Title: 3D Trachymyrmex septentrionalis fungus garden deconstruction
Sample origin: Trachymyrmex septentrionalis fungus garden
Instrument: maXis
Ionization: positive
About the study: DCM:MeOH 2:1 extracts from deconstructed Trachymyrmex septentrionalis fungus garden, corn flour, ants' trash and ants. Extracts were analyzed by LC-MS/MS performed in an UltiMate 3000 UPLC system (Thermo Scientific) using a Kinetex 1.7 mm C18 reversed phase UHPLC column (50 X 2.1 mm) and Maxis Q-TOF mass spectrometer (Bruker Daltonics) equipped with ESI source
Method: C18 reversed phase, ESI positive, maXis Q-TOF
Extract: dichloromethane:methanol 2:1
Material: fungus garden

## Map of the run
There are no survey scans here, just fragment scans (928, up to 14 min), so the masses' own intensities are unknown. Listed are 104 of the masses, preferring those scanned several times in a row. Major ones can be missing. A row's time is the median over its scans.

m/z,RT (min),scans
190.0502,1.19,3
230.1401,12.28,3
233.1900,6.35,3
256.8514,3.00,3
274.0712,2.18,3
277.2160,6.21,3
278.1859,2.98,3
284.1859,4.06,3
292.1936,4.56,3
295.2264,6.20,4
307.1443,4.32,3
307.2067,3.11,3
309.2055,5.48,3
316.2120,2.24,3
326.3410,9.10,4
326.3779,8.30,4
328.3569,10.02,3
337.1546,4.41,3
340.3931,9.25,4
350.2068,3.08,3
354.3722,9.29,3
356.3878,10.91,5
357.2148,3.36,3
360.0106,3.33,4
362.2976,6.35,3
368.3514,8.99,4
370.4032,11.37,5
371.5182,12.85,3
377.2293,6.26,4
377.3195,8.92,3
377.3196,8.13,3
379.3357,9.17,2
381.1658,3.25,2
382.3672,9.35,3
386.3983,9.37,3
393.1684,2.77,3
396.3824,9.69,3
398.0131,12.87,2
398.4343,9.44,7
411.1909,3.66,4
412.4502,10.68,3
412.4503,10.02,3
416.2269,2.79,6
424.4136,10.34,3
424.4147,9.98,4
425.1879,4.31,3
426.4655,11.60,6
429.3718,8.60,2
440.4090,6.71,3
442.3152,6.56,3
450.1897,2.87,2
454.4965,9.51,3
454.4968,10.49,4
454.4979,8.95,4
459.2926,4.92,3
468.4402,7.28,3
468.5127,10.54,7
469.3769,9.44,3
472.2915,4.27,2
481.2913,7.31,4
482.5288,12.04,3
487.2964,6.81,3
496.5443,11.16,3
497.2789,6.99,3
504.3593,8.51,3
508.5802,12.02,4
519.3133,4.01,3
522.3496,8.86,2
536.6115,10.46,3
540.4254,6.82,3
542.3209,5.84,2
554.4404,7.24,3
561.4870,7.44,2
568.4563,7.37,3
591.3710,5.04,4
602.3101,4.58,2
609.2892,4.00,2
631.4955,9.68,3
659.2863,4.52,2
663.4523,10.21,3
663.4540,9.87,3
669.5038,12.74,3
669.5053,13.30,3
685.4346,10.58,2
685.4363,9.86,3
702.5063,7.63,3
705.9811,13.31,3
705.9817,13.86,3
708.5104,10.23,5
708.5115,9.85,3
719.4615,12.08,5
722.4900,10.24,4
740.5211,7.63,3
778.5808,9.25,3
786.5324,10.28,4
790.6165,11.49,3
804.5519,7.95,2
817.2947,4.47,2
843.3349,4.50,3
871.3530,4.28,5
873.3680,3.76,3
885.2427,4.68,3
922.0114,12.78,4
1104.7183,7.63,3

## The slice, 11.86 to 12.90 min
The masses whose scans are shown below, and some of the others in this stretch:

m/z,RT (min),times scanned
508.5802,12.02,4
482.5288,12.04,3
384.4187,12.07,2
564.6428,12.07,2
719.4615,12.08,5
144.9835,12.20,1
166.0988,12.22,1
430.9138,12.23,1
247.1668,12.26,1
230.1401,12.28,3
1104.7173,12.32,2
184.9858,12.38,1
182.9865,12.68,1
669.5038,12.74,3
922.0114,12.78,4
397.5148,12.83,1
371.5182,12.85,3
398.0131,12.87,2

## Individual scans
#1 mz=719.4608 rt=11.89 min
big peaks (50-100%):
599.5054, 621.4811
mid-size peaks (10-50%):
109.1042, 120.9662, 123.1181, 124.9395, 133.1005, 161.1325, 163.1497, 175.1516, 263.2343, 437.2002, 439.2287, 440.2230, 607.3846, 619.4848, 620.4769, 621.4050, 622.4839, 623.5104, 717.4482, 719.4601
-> Best ion formula, uncertain: C39H69NaO8P+.

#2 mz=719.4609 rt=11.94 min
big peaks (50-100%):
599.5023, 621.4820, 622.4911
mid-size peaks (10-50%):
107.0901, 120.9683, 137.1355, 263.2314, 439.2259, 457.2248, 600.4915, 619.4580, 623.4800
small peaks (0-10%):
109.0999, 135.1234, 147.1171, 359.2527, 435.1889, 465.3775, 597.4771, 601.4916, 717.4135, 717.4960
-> Best ion formula, uncertain: C39H69NaO8P+.

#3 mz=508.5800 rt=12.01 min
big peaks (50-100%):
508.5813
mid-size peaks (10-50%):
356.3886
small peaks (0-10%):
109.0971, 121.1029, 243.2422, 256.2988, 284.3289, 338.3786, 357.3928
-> Best ion formula, uncertain: C35H74N+. A better scan would help confirm this.

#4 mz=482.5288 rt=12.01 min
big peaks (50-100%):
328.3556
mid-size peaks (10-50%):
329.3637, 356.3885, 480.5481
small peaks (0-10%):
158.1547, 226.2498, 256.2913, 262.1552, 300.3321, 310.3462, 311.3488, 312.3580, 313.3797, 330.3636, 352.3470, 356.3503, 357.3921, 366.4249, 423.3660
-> Ion formula C32H68NO+; adduct and structure open. A better scan would help confirm this.

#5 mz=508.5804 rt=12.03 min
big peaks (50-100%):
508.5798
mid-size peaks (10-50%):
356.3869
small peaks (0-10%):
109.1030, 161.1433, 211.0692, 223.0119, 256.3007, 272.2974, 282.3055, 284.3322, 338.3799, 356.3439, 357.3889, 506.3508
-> Best ion formula, uncertain: C35H74N+. A better scan would help confirm this.

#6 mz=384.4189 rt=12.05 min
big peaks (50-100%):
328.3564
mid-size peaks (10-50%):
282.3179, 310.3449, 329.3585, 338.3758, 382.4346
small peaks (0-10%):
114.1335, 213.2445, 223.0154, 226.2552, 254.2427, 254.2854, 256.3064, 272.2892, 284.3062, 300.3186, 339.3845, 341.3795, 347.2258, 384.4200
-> Ion formula C25H54NO+; adduct and structure open. A better scan would help confirm this. Confidence 0.90.
Peaks: 384.4200 = C25H54NO+ precursor; 328.3564 = C21H46NO+ (C4H8 lost); 282.3179 = C19H40N+; 254.2854 = C17H36N+

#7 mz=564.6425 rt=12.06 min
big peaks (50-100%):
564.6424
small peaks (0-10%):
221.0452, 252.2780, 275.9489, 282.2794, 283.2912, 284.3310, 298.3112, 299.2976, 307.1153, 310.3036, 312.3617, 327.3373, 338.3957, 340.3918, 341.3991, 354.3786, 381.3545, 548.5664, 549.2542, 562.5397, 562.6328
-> Best ion formula, uncertain: C39H82N+.

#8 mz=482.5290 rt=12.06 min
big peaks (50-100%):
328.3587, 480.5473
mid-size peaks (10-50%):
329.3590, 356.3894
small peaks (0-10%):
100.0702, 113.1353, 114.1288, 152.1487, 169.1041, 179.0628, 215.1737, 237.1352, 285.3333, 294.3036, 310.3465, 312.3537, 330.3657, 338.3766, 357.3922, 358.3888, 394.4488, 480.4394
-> Best ion formula, uncertain: C32H68NO+. Confidence 0.53.
Peaks: 356.3894 = C23H50NO+; 328.3587 = C21H46NO+; 310.3465 = C21H44N+; 114.1288 = C7H16N+

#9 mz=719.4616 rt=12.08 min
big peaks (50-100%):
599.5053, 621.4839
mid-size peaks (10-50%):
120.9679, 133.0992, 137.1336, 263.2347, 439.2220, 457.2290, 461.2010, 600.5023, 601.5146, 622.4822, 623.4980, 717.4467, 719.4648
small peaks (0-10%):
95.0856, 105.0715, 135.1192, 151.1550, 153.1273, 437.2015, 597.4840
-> A weak lead: PA 36:4, C39H69O8P, [M+Na]+. Confidence 0.52.
Peaks: 719.4648 = C39H69NaO8P+ precursor; 621.4839 = C39H66NaO4+ (H3PO4 lost); 599.5053 = C37H68NaO4+; 597.4840 = C37H66NaO4+; 439.2220 = C21H37NaO6P+; 263.2347 = C16H32NaO+; 153.1273 = C10H17O+; 137.1336 = C10H17+; 120.9679 = C2H2O4P+; 95.0856 = C7H11+

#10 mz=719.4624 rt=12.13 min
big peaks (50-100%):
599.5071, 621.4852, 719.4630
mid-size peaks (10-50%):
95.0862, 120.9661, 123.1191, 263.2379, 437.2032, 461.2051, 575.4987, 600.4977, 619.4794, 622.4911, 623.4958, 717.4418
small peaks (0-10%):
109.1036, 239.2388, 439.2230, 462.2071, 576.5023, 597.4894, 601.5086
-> Likely the lipid PA 36:4 (C39H69O8P, [M+Na]+). Confidence 0.75.
Peaks: 719.4630 = C39H69NaO8P+ precursor; 621.4852 = C39H66NaO4+ (H3PO4 lost); 599.5071 = C37H68NaO4+; 597.4894 = C37H66NaO4+; 461.2051 = C23H35NaO6P+; 263.2379 = C18H31O+; 239.2388 = C16H31O+; 95.0862 = C7H11+

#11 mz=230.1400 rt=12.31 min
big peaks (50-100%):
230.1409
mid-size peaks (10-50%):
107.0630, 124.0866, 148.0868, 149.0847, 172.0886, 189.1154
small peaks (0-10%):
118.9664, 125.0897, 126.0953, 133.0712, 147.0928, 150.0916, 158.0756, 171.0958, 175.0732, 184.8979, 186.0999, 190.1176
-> Best ion formula, uncertain: C12H16N5+. Another ion of the same compound would help confirm this. Confidence 0.58.
Peaks: 230.1409 = C12H16N5+ precursor; 189.1154 = C10H13N4+ (C2H3N lost); 172.0886 = C10H10N3+ (C2H6N2 lost); 148.0868 = C8H10N3+ (C4H6N2 lost); 147.0928 = C9H11N2+ (C3H5N3 lost); 124.0866 = C6H10N3+

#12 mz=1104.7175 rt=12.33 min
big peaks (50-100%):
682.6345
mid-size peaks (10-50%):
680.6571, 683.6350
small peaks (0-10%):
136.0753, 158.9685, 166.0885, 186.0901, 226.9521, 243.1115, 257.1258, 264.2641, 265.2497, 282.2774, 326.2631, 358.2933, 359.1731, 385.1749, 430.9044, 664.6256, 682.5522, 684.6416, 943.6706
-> Tentatively MIPC-D (C24), CCCCCCCCCCCCCCCCCCCCCC(O)C(O)C(=O)NC(COP(=O)(O)OC1C(O)C(O)C(O)C(O)C1OC1OC(CO)C(O)C(O)C1O)C(O)C(O)CCCCCCCCCCCCCC or a related isomer (C54H106NO19P, [M+H]+). Confidence 0.51.
Ranked candidates for C54H106NO19P [M+H]+: MIPC-D (C24), CCCCCCCCCCCCCCCCCCCCCC(O)C(O)C(=O)NC(COP(=O)(O)OC1C(O)C(O)C(O)C(O)C1OC1OC(CO)C(O)C(O)C1O)C(O)C(O)CCCCCCCCCCCCCC, p=10%; none of these, p=90%
Peaks: 682.6345 = C42H84NO5+; 680.6571 = C43H86NO4+; 664.6256 = C42H82NO4+; 359.1731 = C17H27O8+; 257.1258 = C9H21O8+; 186.0901 = C5H17NO4P+; 158.9685 = CH4O7P+

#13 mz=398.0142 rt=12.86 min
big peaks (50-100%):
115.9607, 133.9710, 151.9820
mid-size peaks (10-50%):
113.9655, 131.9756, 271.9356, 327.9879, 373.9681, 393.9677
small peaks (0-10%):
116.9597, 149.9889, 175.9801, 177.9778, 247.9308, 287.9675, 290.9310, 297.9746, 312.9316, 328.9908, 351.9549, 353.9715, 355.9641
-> Reads as inorganic or metal-containing ion. Confidence 0.80.

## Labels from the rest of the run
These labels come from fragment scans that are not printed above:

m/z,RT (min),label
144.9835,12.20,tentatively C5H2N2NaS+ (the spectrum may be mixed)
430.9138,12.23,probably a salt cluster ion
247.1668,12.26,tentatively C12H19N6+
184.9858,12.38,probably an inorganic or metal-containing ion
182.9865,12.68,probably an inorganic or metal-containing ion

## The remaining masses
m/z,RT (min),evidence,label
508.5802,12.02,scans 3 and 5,tentatively C35H74N+
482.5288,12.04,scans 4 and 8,probably C32H68NO+
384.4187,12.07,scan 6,probably C25H54NO+
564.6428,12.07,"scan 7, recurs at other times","tentatively C39H82N+ (perhaps background, or a peak's tail)"
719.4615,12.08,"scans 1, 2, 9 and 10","likely PA 36:4, C39H69O8P [M+Na]+"
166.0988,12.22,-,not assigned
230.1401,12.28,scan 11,tentatively C12H16N5+
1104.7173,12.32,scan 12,"tentatively MIPC-D (C24) or an isomer, C54H106NO19P [M+H]+"
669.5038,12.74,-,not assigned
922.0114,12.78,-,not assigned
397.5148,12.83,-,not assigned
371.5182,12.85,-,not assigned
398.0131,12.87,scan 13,probably an inorganic or metal-containing ion